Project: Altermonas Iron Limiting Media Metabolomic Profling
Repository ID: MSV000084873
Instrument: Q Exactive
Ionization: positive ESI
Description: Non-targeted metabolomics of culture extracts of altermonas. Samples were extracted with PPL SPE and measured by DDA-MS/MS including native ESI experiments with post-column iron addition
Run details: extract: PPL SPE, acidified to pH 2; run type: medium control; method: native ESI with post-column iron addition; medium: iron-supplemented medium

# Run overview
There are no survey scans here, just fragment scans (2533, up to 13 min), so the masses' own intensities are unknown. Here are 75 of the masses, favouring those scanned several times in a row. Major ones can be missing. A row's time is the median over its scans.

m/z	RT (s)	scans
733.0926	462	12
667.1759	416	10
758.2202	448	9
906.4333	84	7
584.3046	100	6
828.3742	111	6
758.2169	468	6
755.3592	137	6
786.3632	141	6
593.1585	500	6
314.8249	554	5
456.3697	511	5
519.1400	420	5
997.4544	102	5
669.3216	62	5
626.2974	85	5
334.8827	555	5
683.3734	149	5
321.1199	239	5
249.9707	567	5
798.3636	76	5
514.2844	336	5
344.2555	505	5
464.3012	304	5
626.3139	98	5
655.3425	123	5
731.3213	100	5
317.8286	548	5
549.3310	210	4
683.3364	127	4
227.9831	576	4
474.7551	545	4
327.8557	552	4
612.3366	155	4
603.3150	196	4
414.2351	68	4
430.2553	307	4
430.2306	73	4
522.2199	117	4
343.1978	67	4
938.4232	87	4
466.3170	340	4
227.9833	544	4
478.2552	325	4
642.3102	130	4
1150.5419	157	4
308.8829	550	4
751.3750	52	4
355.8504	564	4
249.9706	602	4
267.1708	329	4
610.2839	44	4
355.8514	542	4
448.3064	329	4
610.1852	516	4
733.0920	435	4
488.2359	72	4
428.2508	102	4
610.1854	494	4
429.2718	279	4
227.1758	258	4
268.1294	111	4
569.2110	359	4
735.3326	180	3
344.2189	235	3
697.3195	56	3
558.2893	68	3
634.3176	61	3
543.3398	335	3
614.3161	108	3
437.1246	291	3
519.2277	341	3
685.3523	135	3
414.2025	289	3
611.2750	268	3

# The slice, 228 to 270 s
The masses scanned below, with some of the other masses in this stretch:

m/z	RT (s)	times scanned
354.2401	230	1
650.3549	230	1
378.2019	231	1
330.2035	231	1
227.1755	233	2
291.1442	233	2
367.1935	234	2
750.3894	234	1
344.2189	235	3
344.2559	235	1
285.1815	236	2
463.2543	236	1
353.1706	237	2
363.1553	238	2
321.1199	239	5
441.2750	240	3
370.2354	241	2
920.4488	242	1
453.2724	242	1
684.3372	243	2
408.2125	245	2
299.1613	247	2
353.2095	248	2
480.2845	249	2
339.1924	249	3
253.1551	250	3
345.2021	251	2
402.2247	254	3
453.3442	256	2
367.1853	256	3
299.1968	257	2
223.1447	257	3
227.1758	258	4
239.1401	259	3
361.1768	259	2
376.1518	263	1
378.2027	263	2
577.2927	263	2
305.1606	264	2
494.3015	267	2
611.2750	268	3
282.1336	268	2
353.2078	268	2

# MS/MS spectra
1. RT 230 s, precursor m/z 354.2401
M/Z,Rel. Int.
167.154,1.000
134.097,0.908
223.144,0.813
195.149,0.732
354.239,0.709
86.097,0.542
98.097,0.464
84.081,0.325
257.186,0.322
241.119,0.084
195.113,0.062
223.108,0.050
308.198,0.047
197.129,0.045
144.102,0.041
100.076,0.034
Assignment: Tentative composition C18H32N3O4+. A better scan would help confirm this.
Peak formulas, by exact mass:
m/z 354.239 C18H32N3O4+ (precursor)
m/z 257.186 C13H25N2O3+
m/z 241.119 C11H17N2O4+
m/z 223.144 C12H19N2O2+
m/z 223.108 C11H15N2O3+
m/z 197.129 C10H17N2O2+
m/z 195.149 C11H19N2O+
m/z 195.113 C10H15N2O2+
m/z 167.154 C10H19N2+
m/z 144.102 C7H14NO2+
m/z 134.097 C9H12N+
m/z 98.097 C6H12N+
m/z 86.097 C5H12N+
m/z 84.081 C5H10N+

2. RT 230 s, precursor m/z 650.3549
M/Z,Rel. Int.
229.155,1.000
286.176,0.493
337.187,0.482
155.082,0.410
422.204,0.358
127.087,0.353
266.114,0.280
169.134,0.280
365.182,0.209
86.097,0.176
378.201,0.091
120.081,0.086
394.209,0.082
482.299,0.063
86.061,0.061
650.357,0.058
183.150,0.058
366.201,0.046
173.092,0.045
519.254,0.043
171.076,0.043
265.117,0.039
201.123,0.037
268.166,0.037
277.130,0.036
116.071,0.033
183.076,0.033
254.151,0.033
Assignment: Ion C30H48N7O9+, likely [M+H]+ of C30H47N7O9; structure open.
Peak formulas, by exact mass:
m/z 650.357 C30H48N7O9+ (precursor)
m/z 482.299 C23H40N5O6+
m/z 422.204 C19H28N5O6+
m/z 286.176 C13H24N3O4+
m/z 266.114 C12H16N3O4+
m/z 229.155 C11H21N2O3+
m/z 183.150 C10H19N2O+
m/z 173.092 C7H13N2O3+
m/z 171.076 C7H11N2O3+
m/z 169.134 C9H17N2O+
m/z 155.082 C7H11N2O2+
m/z 127.087 C6H11N2O+
m/z 120.081 C8H10N+
m/z 86.097 C5H12N+
m/z 86.061 C4H8NO+

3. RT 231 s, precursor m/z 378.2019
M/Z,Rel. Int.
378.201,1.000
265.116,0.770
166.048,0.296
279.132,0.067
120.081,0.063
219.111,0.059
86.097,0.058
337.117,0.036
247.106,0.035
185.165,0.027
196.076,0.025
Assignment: Tentative composition C17H29N3NaO5+.
Peak formulas, by exact mass:
m/z 378.201 C17H29N3NaO5+ (precursor)
m/z 279.132 C12H20N2NaO4+
m/z 265.116 C11H18N2NaO4+
m/z 247.106 C11H16N2NaO3+
m/z 219.111 C10H16N2NaO2+
m/z 166.048 C6H9NNaO3+
m/z 120.081 C8H10N+
m/z 86.097 C5H12N+

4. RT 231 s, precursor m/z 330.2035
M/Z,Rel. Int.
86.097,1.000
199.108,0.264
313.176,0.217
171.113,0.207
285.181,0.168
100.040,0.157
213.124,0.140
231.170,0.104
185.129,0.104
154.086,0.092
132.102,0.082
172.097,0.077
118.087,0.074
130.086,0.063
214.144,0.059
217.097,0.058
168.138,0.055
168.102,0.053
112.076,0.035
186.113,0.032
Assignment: Ion C15H28N3O5+, likely [M+H]+ of C15H27N3O5; structure open.
Peak formulas, by exact mass:
m/z 313.176 C15H25N2O5+
m/z 285.181 C14H25N2O4+
m/z 231.170 C11H23N2O3+
m/z 217.097 C12H13N2O2+
m/z 214.144 C11H20NO3+
m/z 213.124 C10H17N2O3+
m/z 199.108 C9H15N2O3+
m/z 185.129 C9H17N2O2+
m/z 172.097 C8H14NO3+
m/z 171.113 C8H15N2O2+
m/z 168.138 C10H18NO+
m/z 168.102 C9H14NO2+
m/z 154.086 C8H12NO2+
m/z 132.102 C6H14NO2+
m/z 130.086 C6H12NO2+
m/z 118.087 C5H12NO2+
m/z 100.040 C4H6NO2+
m/z 86.097 C5H12N+

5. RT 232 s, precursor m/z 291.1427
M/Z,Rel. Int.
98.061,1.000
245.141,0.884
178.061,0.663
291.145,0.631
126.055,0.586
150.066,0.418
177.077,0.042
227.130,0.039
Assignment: Ion C14H19N4O3+, likely [M+H]+ of C14H18N4O3; structure open.
Peak formulas, by exact mass:
m/z 291.145 C14H19N4O3+ (precursor)
m/z 245.141 C13H17N4O+
m/z 178.061 C8H8N3O2+
m/z 177.077 C8H9N4O+
m/z 150.066 C7H8N3O+
m/z 126.055 C6H8NO2+
m/z 98.061 C5H8NO+

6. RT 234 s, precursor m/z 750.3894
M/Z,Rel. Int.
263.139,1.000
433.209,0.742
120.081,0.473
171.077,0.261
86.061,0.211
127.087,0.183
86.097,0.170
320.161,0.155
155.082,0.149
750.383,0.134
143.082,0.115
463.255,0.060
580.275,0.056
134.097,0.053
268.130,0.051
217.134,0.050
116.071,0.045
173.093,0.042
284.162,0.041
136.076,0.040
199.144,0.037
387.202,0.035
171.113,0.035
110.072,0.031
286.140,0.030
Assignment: Fragments with one fitting formula: 171.077 C7H11N2O3+, 155.082 C7H11N2O2+, 143.082 C6H11N2O2+, 134.097 C9H12N+, 127.087 C6H11N2O+, 120.081 C8H10N+, 86.097 C5H12N+, 86.061 C4H8NO+. No confident formula. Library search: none.

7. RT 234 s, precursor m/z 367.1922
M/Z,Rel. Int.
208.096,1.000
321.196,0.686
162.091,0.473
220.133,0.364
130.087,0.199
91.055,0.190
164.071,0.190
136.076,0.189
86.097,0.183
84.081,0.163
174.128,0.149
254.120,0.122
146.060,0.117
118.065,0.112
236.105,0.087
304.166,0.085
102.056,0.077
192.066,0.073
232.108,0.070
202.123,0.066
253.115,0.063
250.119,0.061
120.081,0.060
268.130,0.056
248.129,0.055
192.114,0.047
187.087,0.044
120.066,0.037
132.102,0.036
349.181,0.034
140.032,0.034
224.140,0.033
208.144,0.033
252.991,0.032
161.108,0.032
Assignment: Fragments with one fitting formula: 174.128 C12H16N+, 136.076 C8H10NO+, 130.087 C6H12NO2+, 120.081 C8H10N+, 118.065 C8H8N+, 102.056 C4H8NO2+, 91.055 C7H7+, 86.097 C5H12N+, 84.081 C5H10N+. No confident formula. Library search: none.

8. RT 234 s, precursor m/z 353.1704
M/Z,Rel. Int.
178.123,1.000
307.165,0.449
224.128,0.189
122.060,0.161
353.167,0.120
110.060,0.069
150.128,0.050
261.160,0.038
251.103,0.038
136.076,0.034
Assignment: Ion C17H25N2O6+, likely [M+H]+ of C17H24N2O6; structure open. Class: Carboxylic acids and derivatives.
Peak formulas, by exact mass:
m/z 307.165 C16H23N2O4+
m/z 224.128 C12H18NO3+
m/z 178.123 C11H16NO+
m/z 150.128 C10H16N+
m/z 122.060 C7H8NO+
m/z 110.060 C6H8NO+

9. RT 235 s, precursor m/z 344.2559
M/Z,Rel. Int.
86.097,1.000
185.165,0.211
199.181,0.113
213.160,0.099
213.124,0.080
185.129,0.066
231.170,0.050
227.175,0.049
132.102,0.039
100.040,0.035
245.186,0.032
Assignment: Tentatively Val-Leu-Ile, CCC(C)C(NC(=O)C(CC(C)C)NC(=O)C(N)C(C)C)C(=O)O or a related isomer (C17H33N3O4, [M+H]+). Class: Polypeptides.
Peak formulas, by exact mass:
m/z 231.170 C11H23N2O3+
m/z 227.175 C12H23N2O2+
m/z 213.160 C11H21N2O2+
m/z 213.124 C10H17N2O3+
m/z 199.181 C11H23N2O+
m/z 185.165 C10H21N2O+
m/z 185.129 C9H17N2O2+
m/z 86.097 C5H12N+

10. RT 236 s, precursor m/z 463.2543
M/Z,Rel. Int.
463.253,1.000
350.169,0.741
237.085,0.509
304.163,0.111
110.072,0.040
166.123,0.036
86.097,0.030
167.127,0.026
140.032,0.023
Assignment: Ion C21H36N4NaO6+, likely [M+Na]+ of C21H36N4O6; structure open.
Peak formulas, by exact mass:
m/z 463.253 C21H36N4NaO6+ (precursor)
m/z 350.169 C15H25N3NaO5+
m/z 304.163 C14H23N3NaO3+
m/z 237.085 C9H14N2NaO4+
m/z 166.123 C10H16NO+
m/z 110.072 C5H8N3+
m/z 86.097 C5H12N+

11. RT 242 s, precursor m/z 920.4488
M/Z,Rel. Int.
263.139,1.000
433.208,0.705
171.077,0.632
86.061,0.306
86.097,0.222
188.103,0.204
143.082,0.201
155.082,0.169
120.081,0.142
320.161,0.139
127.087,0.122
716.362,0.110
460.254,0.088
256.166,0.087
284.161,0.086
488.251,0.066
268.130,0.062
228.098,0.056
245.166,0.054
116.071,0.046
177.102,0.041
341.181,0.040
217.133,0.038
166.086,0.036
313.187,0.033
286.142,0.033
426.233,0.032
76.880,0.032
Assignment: Ion C45H62N9O12+, likely [M+H]+ of C45H61N9O12; structure open.
Peak formulas, by exact mass:
m/z 284.161 C13H22N3O4+
m/z 263.139 C14H19N2O3+
m/z 256.166 C12H22N3O3+
m/z 245.166 C15H21N2O+
m/z 228.098 C9H14N3O4+
m/z 188.103 C7H14N3O3+
m/z 177.102 C10H13N2O+
m/z 171.077 C7H11N2O3+
m/z 155.082 C7H11N2O2+
m/z 143.082 C6H11N2O2+
m/z 127.087 C6H11N2O+
m/z 120.081 C8H10N+
m/z 116.071 C5H10NO2+
m/z 86.097 C5H12N+
m/z 86.061 C4H8NO+

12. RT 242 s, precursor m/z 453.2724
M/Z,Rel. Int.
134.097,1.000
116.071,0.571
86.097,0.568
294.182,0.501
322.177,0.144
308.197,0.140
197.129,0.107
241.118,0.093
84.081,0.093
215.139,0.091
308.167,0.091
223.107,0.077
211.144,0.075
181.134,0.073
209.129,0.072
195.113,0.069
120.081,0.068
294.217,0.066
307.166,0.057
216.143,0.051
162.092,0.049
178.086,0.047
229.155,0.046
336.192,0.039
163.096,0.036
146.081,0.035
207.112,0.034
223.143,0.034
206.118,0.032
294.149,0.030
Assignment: Fragments with one fitting formula: 134.097 C9H12N+, 120.081 C8H10N+, 116.071 C5H10NO2+, 86.097 C5H12N+, 84.081 C5H10N+. No confident formula. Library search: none.

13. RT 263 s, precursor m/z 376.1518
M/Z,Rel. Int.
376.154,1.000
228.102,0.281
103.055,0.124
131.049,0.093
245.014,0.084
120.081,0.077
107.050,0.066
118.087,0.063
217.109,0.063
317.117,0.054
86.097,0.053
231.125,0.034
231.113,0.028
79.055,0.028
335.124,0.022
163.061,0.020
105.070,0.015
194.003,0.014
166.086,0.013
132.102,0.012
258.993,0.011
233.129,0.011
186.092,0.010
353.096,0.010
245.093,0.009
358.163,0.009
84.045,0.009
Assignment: Fragments with one fitting formula: 120.081 C8H10N+, 118.087 C5H12NO2+, 107.050 C7H7O+, 105.070 C8H9+, 103.055 C8H7+, 86.097 C5H12N+, 79.055 C6H7+. No confident formula. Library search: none.

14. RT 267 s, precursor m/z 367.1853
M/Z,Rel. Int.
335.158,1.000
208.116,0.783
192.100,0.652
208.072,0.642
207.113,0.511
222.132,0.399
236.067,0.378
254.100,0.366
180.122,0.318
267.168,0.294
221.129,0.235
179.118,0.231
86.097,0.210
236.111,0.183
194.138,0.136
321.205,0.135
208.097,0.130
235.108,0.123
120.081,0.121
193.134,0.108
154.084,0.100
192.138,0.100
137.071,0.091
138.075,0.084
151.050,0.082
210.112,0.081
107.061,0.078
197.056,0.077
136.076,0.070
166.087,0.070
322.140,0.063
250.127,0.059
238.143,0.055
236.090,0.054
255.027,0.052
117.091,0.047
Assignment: Mass differences fit CH4O to 335.158. Fragments with one fitting formula: 137.071 C7H9N2O+, 136.076 C8H10NO+, 120.081 C8H10N+, 107.061 C6H7N2+, 86.097 C5H12N+. No confident formula. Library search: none.

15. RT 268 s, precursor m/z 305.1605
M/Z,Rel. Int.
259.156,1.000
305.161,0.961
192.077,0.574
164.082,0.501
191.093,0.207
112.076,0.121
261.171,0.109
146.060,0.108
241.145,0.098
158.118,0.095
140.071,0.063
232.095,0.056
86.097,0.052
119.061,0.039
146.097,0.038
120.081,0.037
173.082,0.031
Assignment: Tentative composition C15H21N4O3+.
Peak formulas, by exact mass:
m/z 305.161 C15H21N4O3+ (precursor)
m/z 261.171 C14H21N4O+
m/z 259.156 C14H19N4O+
m/z 241.145 C14H17N4+
m/z 192.077 C9H10N3O2+
m/z 191.093 C9H11N4O+
m/z 164.082 C8H10N3O+
m/z 158.118 C8H16NO2+
m/z 146.060 C9H8NO+
m/z 140.071 C7H10NO2+
m/z 112.076 C6H10NO+
m/z 86.097 C5H12N+

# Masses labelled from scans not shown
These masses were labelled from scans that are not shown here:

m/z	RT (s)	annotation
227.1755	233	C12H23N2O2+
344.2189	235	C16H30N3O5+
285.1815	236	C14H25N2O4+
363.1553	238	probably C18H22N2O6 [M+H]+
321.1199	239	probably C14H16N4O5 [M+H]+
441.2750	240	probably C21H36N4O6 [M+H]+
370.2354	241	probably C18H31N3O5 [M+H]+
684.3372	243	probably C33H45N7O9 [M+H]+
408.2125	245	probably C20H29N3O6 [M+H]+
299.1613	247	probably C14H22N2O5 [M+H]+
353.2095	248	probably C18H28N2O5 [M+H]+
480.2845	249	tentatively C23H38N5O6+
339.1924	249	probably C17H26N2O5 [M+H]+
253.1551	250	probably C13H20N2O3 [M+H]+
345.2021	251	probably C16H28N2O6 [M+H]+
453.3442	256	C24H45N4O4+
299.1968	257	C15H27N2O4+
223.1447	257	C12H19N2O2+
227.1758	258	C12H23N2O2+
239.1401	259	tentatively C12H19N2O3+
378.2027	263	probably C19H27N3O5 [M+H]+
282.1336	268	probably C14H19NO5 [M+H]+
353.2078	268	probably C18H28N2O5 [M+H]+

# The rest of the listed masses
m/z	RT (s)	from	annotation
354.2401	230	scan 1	tentatively C18H32N3O4+
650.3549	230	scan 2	probably C30H47N7O9 [M+H]+
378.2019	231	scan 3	tentatively C17H29N3NaO5+
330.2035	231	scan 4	probably C15H27N3O5 [M+H]+
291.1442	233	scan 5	probably C14H18N4O3 [M+H]+
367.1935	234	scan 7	no label
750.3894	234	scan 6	no label
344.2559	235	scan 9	tentatively Val-Leu-Ile or an isomer, C17H33N3O4 [M+H]+
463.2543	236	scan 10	probably C21H36N4O6 [M+Na]+
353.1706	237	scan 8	probably C17H24N2O6 [M+H]+
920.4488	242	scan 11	probably C45H61N9O12 [M+H]+
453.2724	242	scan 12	no label
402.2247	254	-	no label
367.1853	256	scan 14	no label
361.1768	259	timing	probably [M+H-NH3]+ of the molecule that gives 378.2027 (C19H27N3O5)
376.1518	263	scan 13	no label
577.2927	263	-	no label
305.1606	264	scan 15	tentatively C15H21N4O3+
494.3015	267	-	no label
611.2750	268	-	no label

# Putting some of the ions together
- At 263 s, 2 masses probably come from one molecule, C19H27N3O5: 378.2027 [M+H]+ and 361.1768 [M+H-NH3]+.